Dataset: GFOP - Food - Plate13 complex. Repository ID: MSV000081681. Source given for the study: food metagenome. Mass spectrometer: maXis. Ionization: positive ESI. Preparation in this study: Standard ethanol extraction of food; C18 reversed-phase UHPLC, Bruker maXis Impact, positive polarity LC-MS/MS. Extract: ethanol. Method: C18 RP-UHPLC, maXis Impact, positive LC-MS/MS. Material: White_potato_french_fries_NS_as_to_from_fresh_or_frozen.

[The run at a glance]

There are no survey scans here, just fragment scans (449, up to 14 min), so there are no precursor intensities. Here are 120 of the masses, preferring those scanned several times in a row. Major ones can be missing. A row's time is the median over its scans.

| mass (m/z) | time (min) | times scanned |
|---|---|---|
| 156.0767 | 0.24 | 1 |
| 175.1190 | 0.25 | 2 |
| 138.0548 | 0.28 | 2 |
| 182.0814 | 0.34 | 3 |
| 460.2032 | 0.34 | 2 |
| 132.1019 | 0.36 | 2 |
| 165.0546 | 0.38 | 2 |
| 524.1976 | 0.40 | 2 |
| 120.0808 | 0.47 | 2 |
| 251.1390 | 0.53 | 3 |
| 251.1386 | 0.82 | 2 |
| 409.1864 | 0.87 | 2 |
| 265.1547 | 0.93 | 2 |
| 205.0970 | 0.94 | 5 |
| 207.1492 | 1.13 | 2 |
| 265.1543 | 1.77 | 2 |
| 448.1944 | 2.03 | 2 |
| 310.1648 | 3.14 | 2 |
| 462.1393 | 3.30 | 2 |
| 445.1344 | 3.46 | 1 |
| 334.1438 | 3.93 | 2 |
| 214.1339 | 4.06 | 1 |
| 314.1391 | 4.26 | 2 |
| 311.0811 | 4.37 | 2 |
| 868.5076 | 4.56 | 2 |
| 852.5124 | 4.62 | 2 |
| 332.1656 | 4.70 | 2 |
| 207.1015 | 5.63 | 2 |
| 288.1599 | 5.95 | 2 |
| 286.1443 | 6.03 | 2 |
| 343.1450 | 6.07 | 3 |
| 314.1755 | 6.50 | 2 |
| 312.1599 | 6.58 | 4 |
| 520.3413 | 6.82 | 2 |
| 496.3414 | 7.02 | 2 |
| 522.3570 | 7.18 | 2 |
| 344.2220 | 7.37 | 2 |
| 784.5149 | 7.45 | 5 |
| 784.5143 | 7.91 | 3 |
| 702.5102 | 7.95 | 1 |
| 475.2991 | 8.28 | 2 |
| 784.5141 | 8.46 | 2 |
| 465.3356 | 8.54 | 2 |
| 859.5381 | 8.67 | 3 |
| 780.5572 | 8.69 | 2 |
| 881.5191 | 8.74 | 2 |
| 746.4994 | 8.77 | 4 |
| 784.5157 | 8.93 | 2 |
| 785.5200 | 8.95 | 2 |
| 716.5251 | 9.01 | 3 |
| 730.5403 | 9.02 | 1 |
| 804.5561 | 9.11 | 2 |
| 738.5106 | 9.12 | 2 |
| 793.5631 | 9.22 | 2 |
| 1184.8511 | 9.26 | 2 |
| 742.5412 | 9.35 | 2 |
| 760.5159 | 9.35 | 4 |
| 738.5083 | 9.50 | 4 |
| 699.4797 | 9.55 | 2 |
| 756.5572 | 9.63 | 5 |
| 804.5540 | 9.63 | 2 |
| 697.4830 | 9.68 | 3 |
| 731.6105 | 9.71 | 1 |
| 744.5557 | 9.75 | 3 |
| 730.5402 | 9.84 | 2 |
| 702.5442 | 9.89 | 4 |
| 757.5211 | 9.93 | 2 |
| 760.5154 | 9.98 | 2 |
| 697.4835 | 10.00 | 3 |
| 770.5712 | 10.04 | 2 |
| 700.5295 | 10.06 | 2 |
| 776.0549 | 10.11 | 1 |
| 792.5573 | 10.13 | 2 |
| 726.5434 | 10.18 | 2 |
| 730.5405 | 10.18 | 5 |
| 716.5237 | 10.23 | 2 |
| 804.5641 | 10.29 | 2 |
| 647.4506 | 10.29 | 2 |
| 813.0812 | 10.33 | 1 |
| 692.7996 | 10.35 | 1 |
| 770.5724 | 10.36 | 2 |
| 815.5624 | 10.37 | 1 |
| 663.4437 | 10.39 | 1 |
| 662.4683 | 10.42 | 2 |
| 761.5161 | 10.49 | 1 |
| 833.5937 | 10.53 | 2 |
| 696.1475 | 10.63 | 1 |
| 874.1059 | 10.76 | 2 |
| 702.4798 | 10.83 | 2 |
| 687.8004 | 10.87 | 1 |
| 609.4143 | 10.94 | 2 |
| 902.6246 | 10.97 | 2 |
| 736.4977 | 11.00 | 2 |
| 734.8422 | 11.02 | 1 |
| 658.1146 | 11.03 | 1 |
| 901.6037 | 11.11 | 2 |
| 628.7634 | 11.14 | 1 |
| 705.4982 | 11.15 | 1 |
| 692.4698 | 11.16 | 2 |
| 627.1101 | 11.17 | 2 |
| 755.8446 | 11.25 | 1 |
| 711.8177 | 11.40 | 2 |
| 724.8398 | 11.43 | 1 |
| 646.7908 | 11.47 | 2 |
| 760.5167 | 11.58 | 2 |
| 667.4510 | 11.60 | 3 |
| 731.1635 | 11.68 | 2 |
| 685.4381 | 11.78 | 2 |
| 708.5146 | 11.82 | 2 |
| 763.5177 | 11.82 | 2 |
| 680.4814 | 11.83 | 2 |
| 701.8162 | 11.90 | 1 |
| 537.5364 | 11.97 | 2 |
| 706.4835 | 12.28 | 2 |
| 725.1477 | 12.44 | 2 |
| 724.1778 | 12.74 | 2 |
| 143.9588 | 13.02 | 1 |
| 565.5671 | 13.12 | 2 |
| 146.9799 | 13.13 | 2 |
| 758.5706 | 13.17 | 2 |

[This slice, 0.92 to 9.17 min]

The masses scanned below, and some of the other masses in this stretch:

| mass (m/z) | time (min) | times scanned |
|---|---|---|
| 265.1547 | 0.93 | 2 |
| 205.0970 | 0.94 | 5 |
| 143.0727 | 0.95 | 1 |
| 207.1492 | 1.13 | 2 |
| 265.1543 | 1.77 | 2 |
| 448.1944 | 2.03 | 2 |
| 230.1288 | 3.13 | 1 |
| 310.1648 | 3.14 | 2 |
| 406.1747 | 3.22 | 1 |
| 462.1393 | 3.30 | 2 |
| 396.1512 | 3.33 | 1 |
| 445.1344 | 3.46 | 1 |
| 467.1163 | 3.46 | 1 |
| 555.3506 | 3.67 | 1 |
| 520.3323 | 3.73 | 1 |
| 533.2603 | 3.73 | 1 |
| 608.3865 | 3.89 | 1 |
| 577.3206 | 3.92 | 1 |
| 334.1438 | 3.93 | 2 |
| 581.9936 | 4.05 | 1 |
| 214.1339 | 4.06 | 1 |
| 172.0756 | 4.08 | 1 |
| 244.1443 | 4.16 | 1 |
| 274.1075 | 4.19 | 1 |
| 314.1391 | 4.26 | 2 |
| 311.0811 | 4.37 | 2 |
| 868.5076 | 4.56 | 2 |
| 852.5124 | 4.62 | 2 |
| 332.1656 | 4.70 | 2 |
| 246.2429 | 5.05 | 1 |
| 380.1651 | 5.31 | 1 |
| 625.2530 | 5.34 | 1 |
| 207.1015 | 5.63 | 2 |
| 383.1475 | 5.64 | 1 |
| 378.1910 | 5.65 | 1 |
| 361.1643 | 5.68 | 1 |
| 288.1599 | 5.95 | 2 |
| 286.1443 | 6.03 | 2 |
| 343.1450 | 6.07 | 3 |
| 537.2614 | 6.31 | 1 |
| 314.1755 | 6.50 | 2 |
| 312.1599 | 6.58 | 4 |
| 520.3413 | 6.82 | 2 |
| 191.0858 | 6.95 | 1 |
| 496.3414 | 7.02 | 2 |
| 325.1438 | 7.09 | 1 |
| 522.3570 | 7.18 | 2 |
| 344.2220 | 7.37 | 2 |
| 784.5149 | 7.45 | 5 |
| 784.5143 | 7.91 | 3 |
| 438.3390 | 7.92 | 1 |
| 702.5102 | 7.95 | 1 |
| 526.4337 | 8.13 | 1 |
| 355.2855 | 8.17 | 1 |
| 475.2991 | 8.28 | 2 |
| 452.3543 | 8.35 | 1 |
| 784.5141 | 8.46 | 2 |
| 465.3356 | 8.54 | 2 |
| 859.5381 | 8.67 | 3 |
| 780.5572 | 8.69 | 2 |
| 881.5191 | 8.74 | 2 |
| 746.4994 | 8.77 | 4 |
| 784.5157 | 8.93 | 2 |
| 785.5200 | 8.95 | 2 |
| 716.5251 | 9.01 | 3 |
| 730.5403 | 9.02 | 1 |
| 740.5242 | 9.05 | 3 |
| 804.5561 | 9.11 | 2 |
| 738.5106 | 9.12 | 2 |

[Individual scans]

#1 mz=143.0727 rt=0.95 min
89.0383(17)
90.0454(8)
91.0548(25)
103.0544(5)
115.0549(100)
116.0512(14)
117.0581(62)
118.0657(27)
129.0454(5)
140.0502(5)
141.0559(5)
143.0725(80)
Small ions: 115.0549 C9H7+, 103.0544 C8H7+, 91.0548 C7H7+, 89.0383 C7H5+. Often a marker: 91.0548 (benzyl or tropylium); isomers are possible. No formula scored well. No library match.

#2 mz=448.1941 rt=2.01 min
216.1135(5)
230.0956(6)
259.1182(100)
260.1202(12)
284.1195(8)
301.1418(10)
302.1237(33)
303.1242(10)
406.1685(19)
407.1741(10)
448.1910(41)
Assigned ions: 302.1237 C14H16N5O3+, 216.1135 C12H14N3O+. Tentatively NC1=NC2NCC(CNc3ccc(C(=O)NC(CCC(=O)O)C(=O)O)cc3)NC2C(=O)N1 (C19H25N7O6, [M+H]+). Likely class: Carboxylic acids and derivatives.
Candidates for C19H25N7O6 [M+H]+, with the chance of each:
NC1=NC2NCC(CNc3ccc(C(=O)NC(CCC(=O)O)C(=O)O)cc3)NC2C(=O)N1 (0.60)
none of these (0.40)

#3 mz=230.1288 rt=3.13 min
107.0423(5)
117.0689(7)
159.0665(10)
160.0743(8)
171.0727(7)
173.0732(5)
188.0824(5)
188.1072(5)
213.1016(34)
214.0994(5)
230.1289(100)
Mass differences fit NH3 to 213.1016, C3H6 to 188.0824. Ion formula probably C13H16N3O+. The call may need more than this one scan.

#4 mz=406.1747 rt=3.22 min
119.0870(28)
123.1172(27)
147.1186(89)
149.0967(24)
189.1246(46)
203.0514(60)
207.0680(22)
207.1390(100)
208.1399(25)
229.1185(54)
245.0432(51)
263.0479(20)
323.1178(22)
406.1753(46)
Small ions: 149.0967 C10H13O+, 123.1172 C9H15+. No formula scored well. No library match.

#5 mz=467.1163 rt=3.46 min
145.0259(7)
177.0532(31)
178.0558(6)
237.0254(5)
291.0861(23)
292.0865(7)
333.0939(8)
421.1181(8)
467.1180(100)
Mass differences fit C6H8O6 to 291.0861. Likely COc1cc(C=CC(=O)OCC(O)COC2OC(C(=O)O)C(O)C(O)C2O)ccc1O or a close isomer (C19H24O12, [M+Na]+). Likely class: Organooxygen compounds.
Candidates for C19H24O12 [M+Na]+, with the chance of each:
COc1cc(C=CC(=O)OCC(O)COC2OC(C(=O)O)C(O)C(O)C2O)ccc1O (0.20)
COc1cc(C=CC(=O)OCC(CO)OC2OC(C(=O)O)C(O)C(O)C2O)ccc1O (in silico) (0.04)
none of these (0.76)

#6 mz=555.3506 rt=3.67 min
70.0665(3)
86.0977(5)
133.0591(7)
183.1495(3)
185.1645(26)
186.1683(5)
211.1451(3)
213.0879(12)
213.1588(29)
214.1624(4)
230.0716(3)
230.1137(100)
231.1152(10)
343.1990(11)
Ion C26H47N6O7+, likely [M+H]+ of C26H46N6O7; structure open. Likely class: Polypeptides.

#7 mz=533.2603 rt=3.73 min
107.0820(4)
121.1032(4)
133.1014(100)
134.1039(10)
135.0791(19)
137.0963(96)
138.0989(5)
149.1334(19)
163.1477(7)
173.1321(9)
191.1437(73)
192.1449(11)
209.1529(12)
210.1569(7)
Mass differences fit C12H20O10 to 209.1529. Assigned ions: 137.0963 C9H13O+, 133.1014 C10H13+. [M+H]+ of C25H40O12; a weak lead is CC1=CC(=O)CC(C)(C)C1C=CC(C)OC1OC(CO)C(O)C(O)C1OC1OC(CO)C(O)C(O)C1O or something close to it. Likely class: Fatty Acyls.
Candidates for C25H40O12 [M+H]+, with the chance of each:
CC1=CC(=O)CC(C)(C)C1C=CC(C)OC1OC(CO)C(O)C(O)C1OC1OC(CO)C(O)C(O)C1O (0.12)
CC1=CC(=O)CC(C)(C)C1C=CC(C)OC1OC(COC2OC(CO)C(O)C(O)C2O)C(O)C(O)C1O (0.11)
none of these (0.77)

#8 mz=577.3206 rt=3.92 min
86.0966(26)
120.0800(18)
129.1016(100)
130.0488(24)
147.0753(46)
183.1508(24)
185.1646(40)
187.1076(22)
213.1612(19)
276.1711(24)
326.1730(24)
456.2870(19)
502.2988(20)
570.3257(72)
Small ions: 86.0966 C5H12N+. Often a marker: 86.0966 (leucine or isoleucine immonium); isomers are possible. No formula scored well. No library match.

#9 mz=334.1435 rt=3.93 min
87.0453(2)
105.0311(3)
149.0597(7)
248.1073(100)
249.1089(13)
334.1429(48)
Ranked ion formulas (unconfirmed): C18H21FNO4+ 0.09. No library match.

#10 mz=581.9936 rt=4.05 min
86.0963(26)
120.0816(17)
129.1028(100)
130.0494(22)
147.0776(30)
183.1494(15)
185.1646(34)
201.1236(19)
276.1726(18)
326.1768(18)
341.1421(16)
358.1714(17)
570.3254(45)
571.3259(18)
Small ions: 130.0494 C5H8NO3+, 120.0816 C8H10N+, 86.0963 C5H12N+. Often a marker: 120.0816 (phenylalanine immonium), 86.0963 (leucine or isoleucine immonium); isomers are possible. No formula scored well. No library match.

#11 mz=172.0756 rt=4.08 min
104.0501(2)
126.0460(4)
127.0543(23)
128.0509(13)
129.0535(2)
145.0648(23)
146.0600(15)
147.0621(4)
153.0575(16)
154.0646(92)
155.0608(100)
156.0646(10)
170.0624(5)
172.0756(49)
Mass differences fit H2O to 154.0646, HCN to 145.0648, CH3NO to 127.0543. Ion C11H10NO+, likely [M+H]+ of C11H9NO; structure open.
Candidates for C11H9NO [M+H]+, with the chance of each:
6-phenyl-1H-pyridin-2-one, O=c1cccc(-c2ccccc2)[nH]1 (0.08)
5-phenyl-1H-pyridin-2-one, O=c1ccc(-c2ccccc2)c[nH]1 (0.05)
none of these (0.87)

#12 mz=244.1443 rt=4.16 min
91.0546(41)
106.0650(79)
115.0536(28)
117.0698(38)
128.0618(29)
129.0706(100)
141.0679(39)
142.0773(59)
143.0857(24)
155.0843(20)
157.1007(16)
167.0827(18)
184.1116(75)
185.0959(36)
Ion formula probably C14H18N3O+.

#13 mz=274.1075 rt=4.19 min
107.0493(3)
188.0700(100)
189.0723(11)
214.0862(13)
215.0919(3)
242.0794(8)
Mass differences fit C2H4O2 to 214.0862. Ion C15H16NO4+, likely [M+H]+ of C15H15NO4; structure open.

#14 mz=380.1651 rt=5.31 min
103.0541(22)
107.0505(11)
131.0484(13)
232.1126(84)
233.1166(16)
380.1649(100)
Assigned ions: 232.1126 C17H14N+, 131.0484 C9H7O+, 103.0541 C8H7+. Ion C26H22NO2+, likely [M]+ of C26H22NO2; structure open.
Candidates for C26H22NO2 [M]+, with the chance of each:
O=C(O)C(Cc1ccccc1)[n+]1cc(-c2ccccc2)cc(-c2ccccc2)c1 (in silico) (0.07)
O=C(O)C(Cc1ccccc1)[n+]1c(-c2ccccc2)cccc1-c1ccccc1 (in silico) (0.05)
none of these (0.88)

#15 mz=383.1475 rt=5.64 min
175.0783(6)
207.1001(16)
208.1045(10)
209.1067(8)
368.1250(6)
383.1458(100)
Ion formula C20H24NaO6+; adduct and structure open. This ion alone may not settle the call.

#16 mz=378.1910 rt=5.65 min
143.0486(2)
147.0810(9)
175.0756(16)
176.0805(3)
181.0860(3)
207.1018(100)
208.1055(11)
Ion C20H28NO6+, likely [M+NH4]+ of C20H24O6; structure open.
Candidates for C20H24O6 [M+NH4]+, with the chance of each:
COc1cc(C2CC(C)c3cc(OC)c(O)c(OC)c32)cc(OC)c1O (0.18)
COc1cc(C=CC(C)c2cc(OC)c(O)c(OC)c2)cc(OC)c1O (0.09)
COc1cc(C2CCCc3cc(OC)c(O)c(OC)c32)cc(OC)c1O (in silico) (0.03)
none of these (0.70)

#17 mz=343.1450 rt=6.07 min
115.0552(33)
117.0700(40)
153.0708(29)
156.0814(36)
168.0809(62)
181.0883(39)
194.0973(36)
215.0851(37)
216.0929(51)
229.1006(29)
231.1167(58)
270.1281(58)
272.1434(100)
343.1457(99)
Ion formula probably C22H19N2O2+.
Candidates for C22H18N2O2 [M+H]+, with the chance of each:
Cn1c2c(c3ccccc31)C1C(=O)NC(=O)C1C1Cc3ccccc3C21 (0.34)
O=C1NC(=O)C2C1c1c([nH]c3ccccc13)C1CCc3ccccc3C12 (0.06)
none of these (0.60)

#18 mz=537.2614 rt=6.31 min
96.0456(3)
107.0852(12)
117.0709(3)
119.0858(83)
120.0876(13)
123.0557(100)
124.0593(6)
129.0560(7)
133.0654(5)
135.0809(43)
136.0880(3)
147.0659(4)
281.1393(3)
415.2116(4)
Small ions: 119.0858 C9H11+, 107.0852 C8H11+. No formula scored well. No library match.

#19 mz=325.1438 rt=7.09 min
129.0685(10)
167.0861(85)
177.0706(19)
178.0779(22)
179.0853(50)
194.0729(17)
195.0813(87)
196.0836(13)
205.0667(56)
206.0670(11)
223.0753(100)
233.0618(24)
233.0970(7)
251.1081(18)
Mass differences fit C6H10O4 to 179.0853. Ion C20H21O4+, likely [M+H]+ of C20H20O4; structure open.
Candidates for C20H20O4 [M+H]+, with the chance of each:
diethyl (E)-2,3-diphenylbut-2-enedioate, CCOC(=O)C(=C(C(=O)OCC)c1ccccc1)c1ccccc1 (0.34)
none of these (0.66)

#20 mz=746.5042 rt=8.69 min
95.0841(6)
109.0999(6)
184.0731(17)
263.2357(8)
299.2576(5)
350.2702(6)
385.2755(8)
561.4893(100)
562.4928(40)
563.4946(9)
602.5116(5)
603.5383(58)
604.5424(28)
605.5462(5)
Ion C39H73NO10P+, likely [M+H]+ of C39H72NO10P; structure open. Likely class: Glycerophospholipids.

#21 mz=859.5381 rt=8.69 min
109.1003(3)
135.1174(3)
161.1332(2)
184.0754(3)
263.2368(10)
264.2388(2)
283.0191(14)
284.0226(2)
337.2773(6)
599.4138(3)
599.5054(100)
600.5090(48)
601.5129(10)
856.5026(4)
A weak lead: PI 36:4, C45H79O13P, [M+H]+.

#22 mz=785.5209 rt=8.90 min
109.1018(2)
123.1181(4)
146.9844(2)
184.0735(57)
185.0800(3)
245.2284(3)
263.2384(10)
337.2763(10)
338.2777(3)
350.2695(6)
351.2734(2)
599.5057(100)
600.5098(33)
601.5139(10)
Likely the lipid PS 36:4 (C42H74NO10P, [M+H]+). What was isolated is the M+1 isotope of that ion.

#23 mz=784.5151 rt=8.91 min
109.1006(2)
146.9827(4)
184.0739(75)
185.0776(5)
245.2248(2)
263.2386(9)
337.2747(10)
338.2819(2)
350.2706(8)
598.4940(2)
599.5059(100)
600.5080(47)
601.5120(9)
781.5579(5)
Ion C42H75NO10P+, likely [M+H]+ of C42H74NO10P; structure open. Likely class: Glycerophospholipids.

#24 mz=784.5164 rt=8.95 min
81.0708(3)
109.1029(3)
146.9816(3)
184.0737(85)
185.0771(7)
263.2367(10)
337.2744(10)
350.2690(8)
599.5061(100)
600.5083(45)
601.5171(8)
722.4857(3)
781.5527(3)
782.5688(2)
Peaks explained: 599.5061 C39H67O4+, 184.0737 C5H15NO4P+. Ion C42H75NO10P+, likely [M+H]+ of C42H74NO10P; structure open. Likely class: Glycerophospholipids.

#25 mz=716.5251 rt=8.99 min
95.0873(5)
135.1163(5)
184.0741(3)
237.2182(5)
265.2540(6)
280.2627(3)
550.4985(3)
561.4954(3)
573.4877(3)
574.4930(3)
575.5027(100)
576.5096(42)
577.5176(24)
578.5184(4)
Assigned ions: 576.5096 C33H71NO4P+, 575.5027 C37H67O4+. PE 34:2, C39H74NO8P, [M+H]+; phosphatidylethanolamine by its class-specific fragments. Only the total of carbons and double bonds is known.

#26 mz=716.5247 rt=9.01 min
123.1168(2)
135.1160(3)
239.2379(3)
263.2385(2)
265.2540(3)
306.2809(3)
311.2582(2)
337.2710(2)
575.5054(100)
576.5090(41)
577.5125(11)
phosphatidylethanolamine; PE 34:2; C39H74NO8P; [M+H]+.

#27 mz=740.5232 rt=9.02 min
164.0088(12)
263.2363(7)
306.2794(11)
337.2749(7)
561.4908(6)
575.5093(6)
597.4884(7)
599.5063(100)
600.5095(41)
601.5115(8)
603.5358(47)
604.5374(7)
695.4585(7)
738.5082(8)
Fragments are those of a phosphatidylethanolamine. Mass fits PE 36:4, C41H74NO8P, as [M+H]+. Only the total of carbons and double bonds is known.

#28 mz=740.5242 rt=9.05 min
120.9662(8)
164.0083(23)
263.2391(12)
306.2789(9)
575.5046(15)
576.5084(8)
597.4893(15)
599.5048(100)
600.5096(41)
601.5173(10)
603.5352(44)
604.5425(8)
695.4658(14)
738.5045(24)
Ion formula C41H75NO8P+; adduct and structure open. Likely class: Glycerophospholipids.

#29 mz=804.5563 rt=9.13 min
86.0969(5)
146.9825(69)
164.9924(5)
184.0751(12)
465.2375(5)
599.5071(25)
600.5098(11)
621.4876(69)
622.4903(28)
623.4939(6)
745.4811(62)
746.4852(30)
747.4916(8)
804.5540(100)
Mass differences fit C3H9N to 745.4811. Ion C44H80NNaO8P+, likely [M+Na]+ of C44H80NO8P; structure open. Likely class: Glycerophospholipids.

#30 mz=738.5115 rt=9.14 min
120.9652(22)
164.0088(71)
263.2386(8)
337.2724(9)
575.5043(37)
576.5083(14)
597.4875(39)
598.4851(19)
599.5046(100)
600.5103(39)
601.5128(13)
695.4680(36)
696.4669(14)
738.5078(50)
Assigned product ions: 695.4680 C37H69NaO8P+, 164.0088 C2H8NNaO4P+. Ion C39H74NNaO8P+, likely [M+Na]+ of C39H74NO8P; structure open. Likely class: Glycerophospholipids.

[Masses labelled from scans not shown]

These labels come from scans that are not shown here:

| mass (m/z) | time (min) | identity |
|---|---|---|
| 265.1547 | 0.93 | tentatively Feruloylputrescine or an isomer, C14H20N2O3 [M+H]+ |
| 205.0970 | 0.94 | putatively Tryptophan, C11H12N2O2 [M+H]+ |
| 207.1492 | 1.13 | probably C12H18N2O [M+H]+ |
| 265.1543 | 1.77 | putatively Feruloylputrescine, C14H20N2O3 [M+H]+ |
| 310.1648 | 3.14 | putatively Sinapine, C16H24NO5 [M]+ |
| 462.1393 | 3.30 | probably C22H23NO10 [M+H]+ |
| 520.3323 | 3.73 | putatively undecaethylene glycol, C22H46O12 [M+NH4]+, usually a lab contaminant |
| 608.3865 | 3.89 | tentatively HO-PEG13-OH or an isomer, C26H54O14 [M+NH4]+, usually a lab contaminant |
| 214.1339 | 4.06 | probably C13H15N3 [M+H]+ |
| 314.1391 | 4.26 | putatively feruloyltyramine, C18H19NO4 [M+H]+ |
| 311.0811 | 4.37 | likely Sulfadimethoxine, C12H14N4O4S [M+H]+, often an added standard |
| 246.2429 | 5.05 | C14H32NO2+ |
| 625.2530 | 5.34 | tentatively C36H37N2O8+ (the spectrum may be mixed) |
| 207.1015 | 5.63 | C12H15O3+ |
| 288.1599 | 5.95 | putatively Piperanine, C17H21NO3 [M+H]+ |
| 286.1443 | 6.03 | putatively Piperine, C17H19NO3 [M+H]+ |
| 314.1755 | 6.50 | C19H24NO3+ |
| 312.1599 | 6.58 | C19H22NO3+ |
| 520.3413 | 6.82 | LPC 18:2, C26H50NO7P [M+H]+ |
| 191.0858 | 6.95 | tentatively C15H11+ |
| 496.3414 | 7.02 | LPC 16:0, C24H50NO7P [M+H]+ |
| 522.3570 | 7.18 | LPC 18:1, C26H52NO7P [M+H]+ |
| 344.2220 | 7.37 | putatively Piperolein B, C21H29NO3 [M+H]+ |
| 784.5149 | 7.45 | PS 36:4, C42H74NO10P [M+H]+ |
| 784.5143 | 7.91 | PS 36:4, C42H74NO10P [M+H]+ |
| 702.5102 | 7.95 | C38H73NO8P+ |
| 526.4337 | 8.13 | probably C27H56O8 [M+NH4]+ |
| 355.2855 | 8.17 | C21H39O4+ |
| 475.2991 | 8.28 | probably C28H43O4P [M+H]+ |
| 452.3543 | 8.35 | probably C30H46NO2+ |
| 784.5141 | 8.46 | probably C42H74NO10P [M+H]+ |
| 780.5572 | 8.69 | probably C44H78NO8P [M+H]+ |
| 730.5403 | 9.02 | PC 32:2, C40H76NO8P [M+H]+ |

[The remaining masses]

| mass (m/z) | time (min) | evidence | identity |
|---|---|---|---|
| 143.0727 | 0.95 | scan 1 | unknown |
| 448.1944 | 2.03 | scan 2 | tentatively NC1=NC2NCC(CNc3ccc(C(=O)NC(CCC(=O)O)C(=O)O)cc3)NC2C(=O)N1, C19H25N7O6 [M+H]+ |
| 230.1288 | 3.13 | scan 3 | tentatively C13H16N3O+ |
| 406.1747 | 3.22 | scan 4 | unknown |
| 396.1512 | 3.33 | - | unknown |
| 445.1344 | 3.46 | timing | probably [M+H]+ of the molecule that gives 467.1163 (C19H24O12) |
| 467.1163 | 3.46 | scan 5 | likely COc1cc(C=CC(=O)OCC(O)COC2OC(C(=O)O)C(O)C(O)C2O)ccc1O or an isomer, C19H24O12 [M+Na]+ |
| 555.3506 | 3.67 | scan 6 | probably C26H46N6O7 [M+H]+ |
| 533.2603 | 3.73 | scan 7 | tentatively CC1=CC(=O)CC(C)(C)C1C=CC(C)OC1OC(CO)C(O)C(O)C1OC1OC(CO)C(O)C(O)C1O or an isomer, C25H40O12 [M+H]+ |
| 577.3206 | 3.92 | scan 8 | unknown |
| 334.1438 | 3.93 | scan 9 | unknown |
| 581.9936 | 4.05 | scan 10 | unknown |
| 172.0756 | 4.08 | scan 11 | probably C11H9NO [M+H]+ |
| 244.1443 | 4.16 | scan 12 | tentatively C14H18N3O+ |
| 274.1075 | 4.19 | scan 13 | probably C15H15NO4 [M+H]+ |
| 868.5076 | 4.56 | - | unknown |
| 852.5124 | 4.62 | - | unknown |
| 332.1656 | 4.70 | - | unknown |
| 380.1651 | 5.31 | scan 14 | probably C26H22NO2 [M]+ |
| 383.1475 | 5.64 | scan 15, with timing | probably [M+Na]+ of the molecule that gives 378.1910 (C20H24O6) |
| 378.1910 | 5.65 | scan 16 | probably C20H24O6 [M+NH4]+ |
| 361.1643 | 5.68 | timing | probably [M+H]+ of the molecule that gives 378.1910 (C20H24O6) |
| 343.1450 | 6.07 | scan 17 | tentatively C22H19N2O2+ |
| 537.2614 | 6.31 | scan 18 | unknown |
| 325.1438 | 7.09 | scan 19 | probably C20H20O4 [M+H]+ |
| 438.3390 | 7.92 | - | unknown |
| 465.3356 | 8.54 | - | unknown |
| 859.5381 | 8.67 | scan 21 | tentatively PI 36:4, C45H79O13P [M+H]+ |
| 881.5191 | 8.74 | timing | probably [M+Na]+ of the molecule that gives 859.5381 (tentatively PI 36:4) |
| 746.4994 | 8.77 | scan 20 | probably C39H72NO10P [M+H]+ |
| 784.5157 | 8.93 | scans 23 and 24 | probably C42H74NO10P [M+H]+ |
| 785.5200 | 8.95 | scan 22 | perhaps an isotope peak of C42H75NO10P+ |
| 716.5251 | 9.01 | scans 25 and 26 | PE 34:2, C39H74NO8P [M+H]+ |
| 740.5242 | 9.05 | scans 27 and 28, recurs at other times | PE 36:4, C41H74NO8P [M+H]+ (perhaps background, or a peak's tail) |
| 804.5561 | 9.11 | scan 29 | probably C44H80NO8P [M+Na]+ |
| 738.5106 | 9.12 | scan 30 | probably C39H74NO8P [M+Na]+ |

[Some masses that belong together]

- At 3.46 min, 2 masses probably come from one molecule, likely COc1cc(C=CC(=O)OCC(O)COC2OC(C(=O)O)C(O)C(O)C2O)ccc1O or an isomer (C19H24O12): 467.1163 [M+Na]+ and 445.1344 [M+H]+.
- At 5.65 min, 3 masses probably come from one molecule, C20H24O6: 378.1910 [M+NH4]+, 361.1643 [M+H]+ and 383.1475 [M+Na]+.
- At 8.67 min, 2 masses probably come from one molecule, tentatively PI 36:4 (C45H79O13P): 859.5381 [M+H]+ and 881.5191 [M+Na]+.